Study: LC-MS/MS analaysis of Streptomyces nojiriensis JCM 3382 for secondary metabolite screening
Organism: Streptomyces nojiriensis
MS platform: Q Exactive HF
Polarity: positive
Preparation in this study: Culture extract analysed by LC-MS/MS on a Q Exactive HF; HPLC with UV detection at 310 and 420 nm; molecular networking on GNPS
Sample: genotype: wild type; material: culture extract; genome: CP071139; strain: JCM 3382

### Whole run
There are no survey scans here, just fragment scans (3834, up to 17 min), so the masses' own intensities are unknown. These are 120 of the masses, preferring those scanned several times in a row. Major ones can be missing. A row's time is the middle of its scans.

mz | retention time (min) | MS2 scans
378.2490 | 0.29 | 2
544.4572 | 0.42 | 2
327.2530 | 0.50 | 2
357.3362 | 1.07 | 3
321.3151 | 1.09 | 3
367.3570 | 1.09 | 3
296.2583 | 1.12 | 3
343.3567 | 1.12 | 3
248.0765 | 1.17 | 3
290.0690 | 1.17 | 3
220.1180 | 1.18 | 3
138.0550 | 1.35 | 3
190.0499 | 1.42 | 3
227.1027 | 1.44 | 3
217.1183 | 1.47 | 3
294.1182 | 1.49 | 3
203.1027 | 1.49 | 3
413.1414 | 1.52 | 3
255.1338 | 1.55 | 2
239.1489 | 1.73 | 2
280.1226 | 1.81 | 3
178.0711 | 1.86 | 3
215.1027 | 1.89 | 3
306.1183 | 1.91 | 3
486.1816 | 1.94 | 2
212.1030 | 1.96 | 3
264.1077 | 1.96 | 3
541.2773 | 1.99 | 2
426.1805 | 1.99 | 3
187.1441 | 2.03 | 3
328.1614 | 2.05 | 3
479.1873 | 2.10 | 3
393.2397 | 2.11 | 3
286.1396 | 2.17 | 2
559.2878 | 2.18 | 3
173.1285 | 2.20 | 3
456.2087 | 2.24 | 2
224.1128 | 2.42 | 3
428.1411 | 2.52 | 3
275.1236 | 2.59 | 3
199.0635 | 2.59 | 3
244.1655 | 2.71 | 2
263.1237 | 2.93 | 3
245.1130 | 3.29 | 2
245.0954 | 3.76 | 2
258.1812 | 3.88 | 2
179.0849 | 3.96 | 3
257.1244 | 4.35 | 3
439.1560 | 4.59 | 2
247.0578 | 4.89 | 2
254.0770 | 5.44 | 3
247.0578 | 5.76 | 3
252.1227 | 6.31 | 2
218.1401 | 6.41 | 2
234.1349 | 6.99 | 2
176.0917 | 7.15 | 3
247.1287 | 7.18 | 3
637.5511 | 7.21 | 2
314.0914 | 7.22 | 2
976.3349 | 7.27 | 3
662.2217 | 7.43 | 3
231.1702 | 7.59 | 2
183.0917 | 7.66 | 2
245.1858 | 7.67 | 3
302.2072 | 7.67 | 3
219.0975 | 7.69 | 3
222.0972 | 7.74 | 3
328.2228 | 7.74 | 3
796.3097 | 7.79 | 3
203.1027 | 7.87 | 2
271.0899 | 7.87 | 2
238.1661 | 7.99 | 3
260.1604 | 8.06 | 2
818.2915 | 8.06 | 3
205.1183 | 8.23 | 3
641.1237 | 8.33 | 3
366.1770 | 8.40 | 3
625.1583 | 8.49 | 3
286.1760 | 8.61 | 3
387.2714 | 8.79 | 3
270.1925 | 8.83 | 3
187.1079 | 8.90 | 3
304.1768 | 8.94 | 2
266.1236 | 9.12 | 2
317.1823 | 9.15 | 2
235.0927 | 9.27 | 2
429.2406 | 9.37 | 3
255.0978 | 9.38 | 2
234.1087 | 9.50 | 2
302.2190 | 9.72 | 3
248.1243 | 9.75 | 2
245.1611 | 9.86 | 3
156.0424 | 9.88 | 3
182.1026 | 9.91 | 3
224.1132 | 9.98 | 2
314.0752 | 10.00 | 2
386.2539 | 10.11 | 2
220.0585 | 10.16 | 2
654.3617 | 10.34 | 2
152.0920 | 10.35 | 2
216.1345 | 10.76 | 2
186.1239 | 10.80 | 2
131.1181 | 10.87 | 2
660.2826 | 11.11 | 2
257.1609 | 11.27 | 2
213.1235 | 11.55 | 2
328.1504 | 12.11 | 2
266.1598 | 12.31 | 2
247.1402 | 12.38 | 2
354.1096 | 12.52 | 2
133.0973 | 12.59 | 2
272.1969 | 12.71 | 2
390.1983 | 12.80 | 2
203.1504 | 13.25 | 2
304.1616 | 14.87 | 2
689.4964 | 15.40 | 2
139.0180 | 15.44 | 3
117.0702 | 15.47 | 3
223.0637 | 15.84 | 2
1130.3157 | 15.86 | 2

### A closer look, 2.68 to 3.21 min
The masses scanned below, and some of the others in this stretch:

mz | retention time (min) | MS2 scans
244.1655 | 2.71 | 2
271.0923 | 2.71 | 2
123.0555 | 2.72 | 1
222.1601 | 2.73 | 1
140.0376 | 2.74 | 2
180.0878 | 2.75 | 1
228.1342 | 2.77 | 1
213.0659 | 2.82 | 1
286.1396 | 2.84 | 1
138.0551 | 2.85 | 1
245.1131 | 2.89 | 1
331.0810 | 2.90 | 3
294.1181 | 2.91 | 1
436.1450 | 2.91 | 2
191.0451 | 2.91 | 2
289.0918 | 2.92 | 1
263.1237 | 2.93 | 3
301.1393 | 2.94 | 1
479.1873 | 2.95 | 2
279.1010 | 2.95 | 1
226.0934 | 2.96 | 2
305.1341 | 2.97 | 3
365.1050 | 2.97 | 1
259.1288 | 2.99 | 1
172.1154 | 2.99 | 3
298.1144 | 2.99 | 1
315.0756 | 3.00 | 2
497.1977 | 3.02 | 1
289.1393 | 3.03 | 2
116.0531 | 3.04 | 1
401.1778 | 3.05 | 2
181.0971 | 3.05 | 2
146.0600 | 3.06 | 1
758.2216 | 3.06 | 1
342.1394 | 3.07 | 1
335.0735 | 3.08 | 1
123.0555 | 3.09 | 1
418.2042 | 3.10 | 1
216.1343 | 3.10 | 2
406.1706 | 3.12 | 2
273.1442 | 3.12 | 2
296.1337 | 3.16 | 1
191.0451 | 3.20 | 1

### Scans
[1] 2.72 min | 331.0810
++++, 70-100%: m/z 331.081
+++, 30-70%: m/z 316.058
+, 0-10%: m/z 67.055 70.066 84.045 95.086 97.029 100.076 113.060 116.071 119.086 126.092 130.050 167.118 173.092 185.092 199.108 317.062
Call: Low-mass fragments fit 173.092 C7H13N2O3+, 167.118 C9H15N2O+, 130.050 C5H8NO3+, 126.092 C7H12NO+, 116.071 C5H10NO2+, 113.060 C6H9O2+, 100.076 C5H10NO+, 97.029 C5H5O2+, 84.045 C4H6NO+.

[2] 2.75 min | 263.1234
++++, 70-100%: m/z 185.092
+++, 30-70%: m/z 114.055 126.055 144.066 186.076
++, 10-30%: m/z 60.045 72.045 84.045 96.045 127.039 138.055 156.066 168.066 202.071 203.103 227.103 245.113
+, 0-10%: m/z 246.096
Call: Composition C10H19N2O6+; not identified further. (p = 1.00).
Peak formulas, by exact mass:
  60.045: C2H6NO+
  72.045: C3H6NO+
  84.045: C4H6NO+
  96.045: C5H6NO+
  114.055: C5H8NO2+
  126.055: C6H8NO2+
  127.039: C6H7O3+
  138.055: C7H8NO2+
  144.066: C6H10NO3+
  156.066: C7H10NO3+
  168.066: C8H10NO3+
  185.092: C8H13N2O3+ (loss of C2H6O3)
  186.076: C8H12NO4+ (loss of C2H7NO2)
  202.071: C8H12NO5+ (loss of C2H7NO)
  203.103: C8H15N2O4+ (loss of C2H4O2)
  227.103: C10H15N2O4+ (loss of 2 H2O)
  245.113: C10H17N2O5+ (loss of H2O)

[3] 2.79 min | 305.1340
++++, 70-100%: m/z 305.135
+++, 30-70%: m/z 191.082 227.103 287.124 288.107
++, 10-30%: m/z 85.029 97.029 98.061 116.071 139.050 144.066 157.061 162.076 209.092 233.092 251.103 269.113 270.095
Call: Tentatively Deoxyfructosazine, OCC(O)C(O)Cc1cnc(C(O)C(O)C(O)CO)cn1 or a related isomer (C12H20N2O7, [M+H]+). A better scan would help confirm this. (p = 0.64).
Peak formulas, by exact mass:
  85.029: C4H5O2+
  97.029: C5H5O2+
  98.061: C5H8NO+
  116.071: C5H10NO2+
  139.050: C6H7N2O2+
  144.066: C6H10NO3+
  157.061: C6H9N2O3+
  162.076: C6H12NO4+
  191.082: C10H11N2O2+
  209.092: C10H13N2O3+
  227.103: C10H15N2O4+ (loss of C2H6O3)
  233.092: C12H13N2O3+
  251.103: C12H15N2O4+ (loss of 3 H2O)
  287.124: C12H19N2O6+ (loss of H2O)
  305.135: C12H21N2O7+ precursor
Possible structures for C12H20N2O7 [M+H]+ (probability):
  0.09 Deoxyfructosazine, OCC(O)C(O)Cc1cnc(C(O)C(O)C(O)CO)cn1
  0.08 OCC(O)C(O)Cc1cncc(C(O)C(O)C(O)CO)n1
  0.83 other

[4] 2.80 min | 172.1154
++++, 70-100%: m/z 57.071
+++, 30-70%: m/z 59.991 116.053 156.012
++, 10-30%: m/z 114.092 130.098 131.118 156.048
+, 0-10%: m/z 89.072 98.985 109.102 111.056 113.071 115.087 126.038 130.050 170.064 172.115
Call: Tentative composition C9H18NS+. This spectrum alone may not be enough to confirm it. (p = 0.84).
Peak formulas, by exact mass:
  57.071: C4H9+
  59.991: CH2NS+
  109.102: C8H13+ (loss of CH5NS)
  116.053: C5H10NS+ (loss of C4H8)
  172.115: C9H18NS+ precursor
Possible structures for C9H17NS [M+H]+ (probability):
  0.11 CC(C)CCCCCN=C=S (in silico)
  0.07 1-isothiocyanato-2,4,4-trimethylpentane, CC(CN=C=S)CC(C)(C)C
  0.05 2-isothiocyanato-2,4,4-trimethylpentane, CC(C)(C)CC(C)(C)N=C=S
  0.77 other

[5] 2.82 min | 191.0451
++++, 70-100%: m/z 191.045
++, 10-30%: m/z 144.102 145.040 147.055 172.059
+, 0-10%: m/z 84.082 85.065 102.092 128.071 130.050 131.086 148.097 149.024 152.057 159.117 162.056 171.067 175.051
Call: C9H7N2O3+; most likely C9H6N2O3 as [M+H]+. No structure assigned.

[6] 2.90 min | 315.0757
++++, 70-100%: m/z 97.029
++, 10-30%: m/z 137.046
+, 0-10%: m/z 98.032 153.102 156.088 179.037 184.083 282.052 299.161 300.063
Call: Composition C11H15N4O5S+; not identified further. (p = 0.96).
Peak formulas, by exact mass:
  97.029: C5H5O2+
  137.046: C5H5N4O+

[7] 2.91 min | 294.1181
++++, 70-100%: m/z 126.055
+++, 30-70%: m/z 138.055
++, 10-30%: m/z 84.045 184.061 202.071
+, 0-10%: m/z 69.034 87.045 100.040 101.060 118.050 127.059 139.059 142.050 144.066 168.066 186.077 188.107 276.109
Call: Likely N-Acetylmuramic Acid, CC(=O)NC1C(O)OC(CO)C(O)C1OC(C)C(=O)O or a close isomer (C11H19NO8, [M+H]+). (p = 0.82). Class: Organooxygen compounds.
Peak formulas, by exact mass:
  69.034: C4H5O+
  84.045: C4H6NO+
  87.045: C4H7O2+
  100.040: C4H6NO2+
  101.060: C5H9O2+
  118.050: C4H8NO3+
  126.055: C6H8NO2+
  138.055: C7H8NO2+
  144.066: C6H10NO3+
  168.066: C8H10NO3+
  184.061: C8H10NO4+
  186.077: C8H12NO4+
  202.071: C8H12NO5+ (loss of C3H8O3)
  276.109: C11H18NO7+ (loss of H2O)
Possible structures for C11H19NO8 [M+H]+ (probability):
  0.35 N-Acetylmuramic Acid, CC(=O)NC1C(O)OC(CO)C(O)C1OC(C)C(=O)O
  0.65 other

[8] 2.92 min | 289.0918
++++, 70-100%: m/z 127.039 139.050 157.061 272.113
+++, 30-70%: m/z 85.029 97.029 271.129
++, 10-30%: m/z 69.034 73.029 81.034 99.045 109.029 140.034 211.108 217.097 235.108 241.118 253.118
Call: Tentative composition C12H17O8+. Much of the strong signal is not assigned to this ion.

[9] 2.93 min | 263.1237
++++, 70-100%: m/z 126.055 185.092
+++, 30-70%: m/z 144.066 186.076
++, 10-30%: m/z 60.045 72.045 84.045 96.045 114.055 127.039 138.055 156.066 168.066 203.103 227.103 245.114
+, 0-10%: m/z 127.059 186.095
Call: C10H19N2O6+; most likely C10H18N2O6 as [M+H]+. No structure assigned. (p = 0.97).
Peak formulas, by exact mass:
  60.045: C2H6NO+
  72.045: C3H6NO+
  84.045: C4H6NO+
  96.045: C5H6NO+
  114.055: C5H8NO2+
  126.055: C6H8NO2+
  127.039: C6H7O3+
  138.055: C7H8NO2+
  144.066: C6H10NO3+
  156.066: C7H10NO3+
  168.066: C8H10NO3+
  185.092: C8H13N2O3+ (loss of C2H6O3)
  186.076: C8H12NO4+ (loss of C2H7NO2)
  203.103: C8H15N2O4+ (loss of C2H4O2)
  227.103: C10H15N2O4+ (loss of 2 H2O)
  245.114: C10H17N2O5+ (loss of H2O)

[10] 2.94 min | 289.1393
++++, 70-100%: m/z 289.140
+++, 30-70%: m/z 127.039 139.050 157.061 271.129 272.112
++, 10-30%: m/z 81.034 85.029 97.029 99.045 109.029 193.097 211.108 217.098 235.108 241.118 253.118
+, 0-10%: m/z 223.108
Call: Composition C12H21N2O6+; not identified further. (p = 0.93).
Peak formulas, by exact mass:
  81.034: C5H5O+
  85.029: C4H5O2+
  97.029: C5H5O2+
  99.045: C5H7O2+
  109.029: C6H5O2+
  127.039: C6H7O3+
  139.050: C6H7N2O2+
  157.061: C6H9N2O3+
  193.097: C10H13N2O2+
  211.108: C10H15N2O3+ (loss of C2H6O3)
  217.098: C12H13N2O2+
  223.108: C11H15N2O3+
  235.108: C12H15N2O3+ (loss of 3 H2O)
  241.118: C11H17N2O4+ (loss of CH4O2)
  253.118: C12H17N2O4+ (loss of 2 H2O)
  271.129: C12H19N2O5+ (loss of H2O)
  289.140: C12H21N2O6+ precursor

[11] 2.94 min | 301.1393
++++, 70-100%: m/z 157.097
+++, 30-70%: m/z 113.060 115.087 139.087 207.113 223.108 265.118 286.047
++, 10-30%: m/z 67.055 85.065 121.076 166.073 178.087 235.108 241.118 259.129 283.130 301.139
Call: C13H21N2O6+; most likely C13H20N2O6 as [M+H]+. No structure assigned. (p = 0.72).
Peak formulas, by exact mass:
  67.055: C5H7+
  85.065: C5H9O+
  113.060: C6H9O2+
  115.087: C5H11N2O+
  121.076: C7H9N2+
  139.087: C7H11N2O+
  157.097: C7H13N2O2+
  178.087: C10H12NO2+
  207.113: C11H15N2O2+ (loss of C2H6O4)
  223.108: C11H15N2O3+ (loss of C2H6O3)
  235.108: C12H15N2O3+
  241.118: C11H17N2O4+ (loss of C2H4O2)
  259.129: C11H19N2O5+ (loss of C2H2O)
  265.118: C13H17N2O4+ (loss of 2 H2O)
  283.130: C13H19N2O5+ (loss of H2O)
  301.139: C13H21N2O6+ precursor

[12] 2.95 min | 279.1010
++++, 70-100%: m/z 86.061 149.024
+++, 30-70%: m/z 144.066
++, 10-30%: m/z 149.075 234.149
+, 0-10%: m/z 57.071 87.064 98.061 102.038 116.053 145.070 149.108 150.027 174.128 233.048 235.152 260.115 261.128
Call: Tentative composition C10H19N2O5S+. This spectrum alone may not be enough to confirm it. (p = 0.76).
Peak formulas, by exact mass:
  57.071: C4H9+
  86.061: C4H8NO+
  98.061: C5H8NO+
  116.053: C5H10NS+
  144.066: C6H10NO3+
  149.024: C8H5O3+
  149.075: C5H13N2OS+
  149.108: C9H13N2+
  233.048: C9H13O5S+ (loss of CH6N2)
Possible structures for C10H18N2O5S [M+H]+ (probability):
  0.54 gamma-Glutamylmethionine, CSCCC(NC(=O)CCC(N)C(=O)O)C(=O)O
  0.46 other

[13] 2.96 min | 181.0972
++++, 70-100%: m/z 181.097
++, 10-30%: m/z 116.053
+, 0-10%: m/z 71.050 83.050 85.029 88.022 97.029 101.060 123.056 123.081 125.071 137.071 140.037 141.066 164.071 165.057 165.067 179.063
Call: Tentative composition C9H13N2O2+. (p = 0.63).
Peak formulas, by exact mass:
  71.050: C4H7O+
  83.050: C5H7O+ (loss of C4H6N2O)
  85.029: C4H5O2+ (loss of C5H8N2)
  97.029: C5H5O2+ (loss of C4H8N2)
  101.060: C5H9O2+ (loss of C4H4N2)
  123.056: C6H7N2O+ (loss of C3H6O)
  123.081: C8H11O+ (loss of CH2N2O)
  125.071: C6H9N2O+ (loss of C3H4O)
  137.071: C7H9N2O+ (loss of C2H4O)
  141.066: C6H9N2O2+ (loss of C3H4)
  164.071: C9H10NO2+ (loss of NH3)
  165.067: C8H9N2O2+ (loss of CH4)
  181.097: C9H13N2O2+ precursor

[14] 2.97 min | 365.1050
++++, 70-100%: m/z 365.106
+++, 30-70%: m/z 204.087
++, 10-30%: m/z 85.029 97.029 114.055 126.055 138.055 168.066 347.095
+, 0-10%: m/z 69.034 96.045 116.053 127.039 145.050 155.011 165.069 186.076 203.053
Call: Composition C12H22NaO11+; not identified further. A better scan would help confirm this.

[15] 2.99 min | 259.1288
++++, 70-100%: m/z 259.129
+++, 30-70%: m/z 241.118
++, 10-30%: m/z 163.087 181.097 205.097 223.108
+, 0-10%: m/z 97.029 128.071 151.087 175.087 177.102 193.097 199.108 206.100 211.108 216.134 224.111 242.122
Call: Composition C11H19N2O5+; not identified further. (p = 1.00).
Peak formulas, by exact mass:
  97.029: C5H5O2+
  128.071: C6H10NO2+
  151.087: C8H11N2O+
  163.087: C9H11N2O+
  175.087: C10H11N2O+
  177.102: C10H13N2O+
  181.097: C9H13N2O2+ (loss of C2H6O3)
  193.097: C10H13N2O2+
  199.108: C9H15N2O3+ (loss of C2H4O2)
  205.097: C11H13N2O2+ (loss of 3 H2O)
  211.108: C10H15N2O3+ (loss of CH4O2)
  223.108: C11H15N2O3+ (loss of 2 H2O)
  241.118: C11H17N2O4+ (loss of H2O)
  259.129: C11H19N2O5+ precursor

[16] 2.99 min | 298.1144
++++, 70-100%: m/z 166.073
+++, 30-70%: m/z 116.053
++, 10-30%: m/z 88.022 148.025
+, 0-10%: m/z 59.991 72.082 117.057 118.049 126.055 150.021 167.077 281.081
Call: Composition C11H16N5O5+; not identified further. (p = 0.94).
Peak formulas, by exact mass:
  166.073: C6H8N5O+

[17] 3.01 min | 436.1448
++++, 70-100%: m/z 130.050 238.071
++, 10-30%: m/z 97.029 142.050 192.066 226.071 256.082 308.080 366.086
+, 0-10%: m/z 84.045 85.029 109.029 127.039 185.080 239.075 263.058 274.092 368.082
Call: Composition C17H26NO12+; not identified further. (p = 0.94).
Peak formulas, by exact mass:
  84.045: C4H6NO+
  85.029: C4H5O2+
  97.029: C5H5O2+
  109.029: C6H5O2+
  127.039: C6H7O3+
  130.050: C5H8NO3+
  142.050: C6H8NO3+
  192.066: C10H10NO3+
  226.071: C10H12NO5+
  238.071: C11H12NO5+
  256.082: C11H14NO6+
  368.082: C12H18NO12+ (loss of C5H8)

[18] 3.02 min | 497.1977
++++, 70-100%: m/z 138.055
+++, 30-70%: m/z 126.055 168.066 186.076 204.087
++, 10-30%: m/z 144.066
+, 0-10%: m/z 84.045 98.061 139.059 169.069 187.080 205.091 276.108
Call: Neutral formula C19H32N2O13 ([M+H]+); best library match (NAG)(NAM)-None, SMILES CC(=O)NC1C(OC2C(CO)OC(O)C(NC(C)=O)C2OC(C)C(=O)O)OC(CO)C(O)C1O.
Peak formulas, by exact mass:
  84.045: C4H6NO+
  98.061: C5H8NO+
  126.055: C6H8NO2+
  138.055: C7H8NO2+
  144.066: C6H10NO3+
  168.066: C8H10NO3+
  186.076: C8H12NO4+
  204.087: C8H14NO5+ HexNAc oxonium
  276.108: C11H18NO7+

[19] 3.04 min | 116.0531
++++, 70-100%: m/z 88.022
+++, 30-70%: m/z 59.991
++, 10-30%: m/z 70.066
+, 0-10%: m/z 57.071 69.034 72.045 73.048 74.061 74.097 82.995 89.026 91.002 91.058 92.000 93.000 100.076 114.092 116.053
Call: C5H10NS+; most likely C5H9NS as [M+H]+. No structure assigned. (p = 0.91).
Peak formulas, by exact mass:
  59.991: CH2NS+ (loss of C4H8)
  70.066: C4H8N+ (loss of CH2S)
  88.022: C3H6NS+ (loss of C2H4)
  116.053: C5H10NS+ precursor
Possible structures for C5H9NS [M+H]+ (probability):
  0.29 Butyl isothiocyanate, CCCCN=C=S
  0.07 butyl thiocyanate, CCCCSC#N
  0.05 2-isothiocyanatobutane, CCC(C)N=C=S
  0.59 other

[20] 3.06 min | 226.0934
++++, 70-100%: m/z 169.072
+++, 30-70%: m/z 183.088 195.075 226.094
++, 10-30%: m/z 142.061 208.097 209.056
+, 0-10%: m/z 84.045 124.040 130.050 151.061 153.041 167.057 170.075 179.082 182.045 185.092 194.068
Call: C8H12N5O3+; most likely C8H11N5O3 as [M+H]+. No structure assigned. (p = 0.77).
Peak formulas, by exact mass:
  84.045: C4H6NO+
  124.040: C6H6NO2+
  130.050: C5H8NO3+ (loss of C3H4N4)
  142.061: C5H8N3O2+ (loss of C3H4N2O)
  151.061: C6H7N4O+ (loss of C2H5NO2)
  153.041: C5H5N4O2+ (loss of C3H7NO)
  167.057: C6H7N4O2+ (loss of C2H5NO)
  169.072: C6H9N4O2+ (loss of C2H3NO)
  183.088: C7H11N4O2+ (loss of HNCO)
  194.068: C7H8N5O2+ (loss of CH4O)
  195.075: C7H9N5O2+•
  226.094: C8H12N5O3+ precursor

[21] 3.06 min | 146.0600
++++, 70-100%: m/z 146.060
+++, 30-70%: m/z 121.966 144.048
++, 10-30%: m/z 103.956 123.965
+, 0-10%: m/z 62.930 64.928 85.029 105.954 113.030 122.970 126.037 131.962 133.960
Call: Tentative composition C9H8NO+. This spectrum alone may not be enough to confirm it. Much of the strong signal is not assigned to this ion.

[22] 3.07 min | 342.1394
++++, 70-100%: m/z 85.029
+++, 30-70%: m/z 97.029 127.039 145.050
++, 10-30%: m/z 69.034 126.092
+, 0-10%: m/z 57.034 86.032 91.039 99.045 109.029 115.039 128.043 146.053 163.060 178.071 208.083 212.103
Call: Composition C12H24NO10+; not identified further. (p = 1.00).
Peak formulas, by exact mass:
  69.034: C4H5O+
  85.029: C4H5O2+
  97.029: C5H5O2+
  99.045: C5H7O2+
  109.029: C6H5O2+
  127.039: C6H7O3+
  145.050: C6H9O4+
  163.060: C6H11O5+
  178.071: C6H12NO5+

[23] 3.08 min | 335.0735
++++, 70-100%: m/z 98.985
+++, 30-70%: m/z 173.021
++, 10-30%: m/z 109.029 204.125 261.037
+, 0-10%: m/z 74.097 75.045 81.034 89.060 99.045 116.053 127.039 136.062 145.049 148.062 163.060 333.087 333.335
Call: C9H20O11P+; most likely C9H19O11P as [M+H]+. No structure assigned. (p = 0.96).
Peak formulas, by exact mass:
  81.034: C5H5O+
  98.985: H4O4P+
  99.045: C5H7O2+
  109.029: C6H5O2+
  127.039: C6H7O3+
  163.060: C6H11O5+
  173.021: C3H10O6P+
  261.037: C6H14O9P+ (loss of C3H6O2)
Possible structures for C9H19O11P [M+H]+ (probability):
  0.22 Glycerylphosphoinositol, O=P(O)(OCC(O)CO)OC1C(O)C(O)C(O)C(O)C1O
  0.04 O=P(O)(OCC(O)CO)OC1OC(CO)C(O)C(O)C1O
  0.03 O=P(O)(OC(CO)CO)OC1C(O)C(O)C(O)C(O)C1O (in silico)
  0.71 other

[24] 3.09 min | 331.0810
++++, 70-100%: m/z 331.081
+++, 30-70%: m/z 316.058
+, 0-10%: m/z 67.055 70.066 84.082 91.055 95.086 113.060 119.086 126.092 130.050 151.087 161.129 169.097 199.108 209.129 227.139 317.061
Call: Low-mass fragments fit 169.097 C8H13N2O2+, 161.129 C7H17N2O2+, 151.087 C8H11N2O+, 130.050 C5H8NO3+, 126.092 C7H12NO+, 113.060 C6H9O2+.

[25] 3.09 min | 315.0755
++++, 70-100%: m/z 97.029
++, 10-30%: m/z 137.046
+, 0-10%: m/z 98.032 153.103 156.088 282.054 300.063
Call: Composition C11H15N4O5S+; not identified further. (p = 0.96).
Peak formulas, by exact mass:
  97.029: C5H5O2+
  137.046: C5H5N4O+

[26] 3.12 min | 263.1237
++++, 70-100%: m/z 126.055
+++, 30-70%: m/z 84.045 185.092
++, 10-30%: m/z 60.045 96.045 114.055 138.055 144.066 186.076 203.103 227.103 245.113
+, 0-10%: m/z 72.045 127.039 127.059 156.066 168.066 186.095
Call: C10H19N2O6+; most likely C10H18N2O6 as [M+H]+. No structure assigned. (p = 0.97).
Peak formulas, by exact mass:
  60.045: C2H6NO+
  72.045: C3H6NO+
  84.045: C4H6NO+
  96.045: C5H6NO+
  114.055: C5H8NO2+
  126.055: C6H8NO2+
  127.039: C6H7O3+
  138.055: C7H8NO2+
  144.066: C6H10NO3+
  156.066: C7H10NO3+
  168.066: C8H10NO3+
  185.092: C8H13N2O3+ (loss of C2H6O3)
  186.076: C8H12NO4+ (loss of C2H7NO2)
  203.103: C8H15N2O4+ (loss of C2H4O2)
  227.103: C10H15N2O4+ (loss of 2 H2O)
  245.113: C10H17N2O5+ (loss of H2O)

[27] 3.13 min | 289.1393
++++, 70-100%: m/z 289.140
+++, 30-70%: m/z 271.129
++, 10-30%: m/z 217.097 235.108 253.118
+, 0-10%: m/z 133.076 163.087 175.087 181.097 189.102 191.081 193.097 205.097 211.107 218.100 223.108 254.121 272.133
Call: C12H21N2O6+; most likely C12H20N2O6 as [M+H]+. No structure assigned. (p = 0.99).
Peak formulas, by exact mass:
  133.076: C8H9N2+
  163.087: C9H11N2O+
  175.087: C10H11N2O+
  181.097: C9H13N2O2+
  189.102: C11H13N2O+
  191.081: C10H11N2O2+
  193.097: C10H13N2O2+
  205.097: C11H13N2O2+
  211.107: C10H15N2O3+ (loss of C2H6O3)
  217.097: C12H13N2O2+
  223.108: C11H15N2O3+
  235.108: C12H15N2O3+ (loss of 3 H2O)
  253.118: C12H17N2O4+ (loss of 2 H2O)
  271.129: C12H19N2O5+ (loss of H2O)
  289.140: C12H21N2O6+ precursor
Possible structures for C12H20N2O6 [M+H]+ (probability):
  0.13 4-[6-(2,3,4-trihydroxybutyl)pyrazin-2-yl]butane-1,2,3-triol, OCC(O)C(O)Cc1cncc(CC(O)C(O)CO)n1
  0.09 1-[5-(3,4-dihydroxybutyl)pyrazin-2-yl]butane-1,2,3,4-tetrol, OCC(O)CCc1cnc(C(O)C(O)C(O)CO)cn1
  0.06 4-[5-(2,3,4-trihydroxybutyl)pyrazin-2-yl]butane-1,2,3-triol, OCC(O)C(O)Cc1cnc(CC(O)C(O)CO)cn1 (in silico)
  0.03 1-[5-(4,4-dihydroxybutyl)pyrazin-2-yl]butane-1,2,3,4-tetrol, OCC(O)C(O)C(O)c1cnc(CCCC(O)O)cn1
  0.69 other

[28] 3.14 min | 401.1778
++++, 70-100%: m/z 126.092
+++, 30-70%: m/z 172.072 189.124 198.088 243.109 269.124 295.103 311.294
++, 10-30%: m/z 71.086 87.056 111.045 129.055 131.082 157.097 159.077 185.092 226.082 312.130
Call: Low-mass fragments fit 172.072 C6H10N3O3+, 159.077 C6H11N2O3+, 157.097 C7H13N2O2+, 131.082 C5H11N2O2+, 129.055 C6H9O3+, 126.092 C7H12NO+, 111.045 C6H7O2+, 87.056 C3H7N2O+. Tentative formulas, best first: C15H25N6O7+, score 0.23.

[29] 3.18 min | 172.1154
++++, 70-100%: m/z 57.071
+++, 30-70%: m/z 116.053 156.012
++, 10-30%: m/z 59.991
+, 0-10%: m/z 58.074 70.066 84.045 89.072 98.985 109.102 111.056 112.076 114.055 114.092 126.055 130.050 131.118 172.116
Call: C9H18NS+; most likely C9H17NS as [M+H]+. No structure assigned. (p = 0.95).
Peak formulas, by exact mass:
  57.071: C4H9+
  59.991: CH2NS+
  70.066: C4H8N+
  109.102: C8H13+ (loss of CH5NS)
  116.053: C5H10NS+ (loss of C4H8)
  172.116: C9H18NS+ precursor
Possible structures for C9H17NS [M+H]+ (probability):
  0.15 CC(C)CCCCCN=C=S (in silico)
  0.09 1-isothiocyanato-2,4,4-trimethylpentane, CC(CN=C=S)CC(C)(C)C
  0.07 2-isothiocyanato-2,4,4-trimethylpentane, CC(C)(C)CC(C)(C)N=C=S
  0.69 other

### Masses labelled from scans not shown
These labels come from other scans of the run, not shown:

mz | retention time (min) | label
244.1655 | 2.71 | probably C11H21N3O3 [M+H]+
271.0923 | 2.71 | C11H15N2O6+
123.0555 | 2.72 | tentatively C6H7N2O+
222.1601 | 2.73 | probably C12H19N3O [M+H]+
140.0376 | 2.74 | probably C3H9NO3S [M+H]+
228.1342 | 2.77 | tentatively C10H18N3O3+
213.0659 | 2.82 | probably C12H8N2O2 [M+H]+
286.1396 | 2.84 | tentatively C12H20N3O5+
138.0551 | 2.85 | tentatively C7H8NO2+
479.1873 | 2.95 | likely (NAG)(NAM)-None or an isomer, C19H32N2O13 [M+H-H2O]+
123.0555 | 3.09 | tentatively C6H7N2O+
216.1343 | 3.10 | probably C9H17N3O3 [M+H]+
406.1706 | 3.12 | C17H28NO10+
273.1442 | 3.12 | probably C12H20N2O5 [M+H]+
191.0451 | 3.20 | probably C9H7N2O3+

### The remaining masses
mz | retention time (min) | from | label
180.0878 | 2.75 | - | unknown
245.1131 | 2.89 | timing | probably [M+H-H2O]+ of the molecule that gives 263.1237 (C10H18N2O6)
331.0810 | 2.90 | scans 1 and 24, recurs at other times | unknown (perhaps background, or a peak's tail)
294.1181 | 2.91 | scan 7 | likely N-Acetylmuramic Acid or an isomer, C11H19NO8 [M+H]+
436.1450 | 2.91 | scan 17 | C17H26NO12+
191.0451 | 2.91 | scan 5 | probably C9H6N2O3 [M+H]+
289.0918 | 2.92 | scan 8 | tentatively C12H17O8+ (the spectrum may be mixed)
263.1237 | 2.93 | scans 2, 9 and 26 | probably C10H18N2O6 [M+H]+
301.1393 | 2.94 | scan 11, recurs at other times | probably C13H20N2O6 [M+H]+ (perhaps background, or a peak's tail)
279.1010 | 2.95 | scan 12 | tentatively C10H19N2O5S+
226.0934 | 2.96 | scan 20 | probably C8H11N5O3 [M+H]+
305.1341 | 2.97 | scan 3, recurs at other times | tentatively Deoxyfructosazine or an isomer, C12H20N2O7 [M+H]+ (perhaps background, or a peak's tail)
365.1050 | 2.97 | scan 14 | probably C12H22NaO11+
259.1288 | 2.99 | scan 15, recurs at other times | C11H19N2O5+ (perhaps background, or a peak's tail)
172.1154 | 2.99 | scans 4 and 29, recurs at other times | probably C9H17NS [M+H]+ (perhaps background, or a peak's tail)
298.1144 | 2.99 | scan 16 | C11H16N5O5+
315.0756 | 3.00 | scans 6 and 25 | C11H15N4O5S+
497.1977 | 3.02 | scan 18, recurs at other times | putatively (NAG)(NAM)-None, C19H32N2O13 [M+H]+ (perhaps background, or a peak's tail)
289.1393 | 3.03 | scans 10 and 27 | probably C12H20N2O6 [M+H]+
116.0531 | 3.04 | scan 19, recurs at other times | probably C5H9NS [M+H]+ (perhaps background, or a peak's tail)
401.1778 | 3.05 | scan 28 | unknown
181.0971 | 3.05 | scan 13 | tentatively C9H13N2O2+
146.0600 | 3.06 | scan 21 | tentatively C9H8NO+ (the spectrum may be mixed)
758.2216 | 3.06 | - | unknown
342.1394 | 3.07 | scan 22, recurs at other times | C12H24NO10+ (perhaps background, or a peak's tail)
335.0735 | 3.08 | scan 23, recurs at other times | probably C9H19O11P [M+H]+ (perhaps background, or a peak's tail)
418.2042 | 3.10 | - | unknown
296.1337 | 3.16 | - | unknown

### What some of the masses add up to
- At 2.93 min, 2 masses probably come from one molecule, C10H18N2O6: 263.1237 [M+H]+ and 245.1131 [M+H-H2O]+.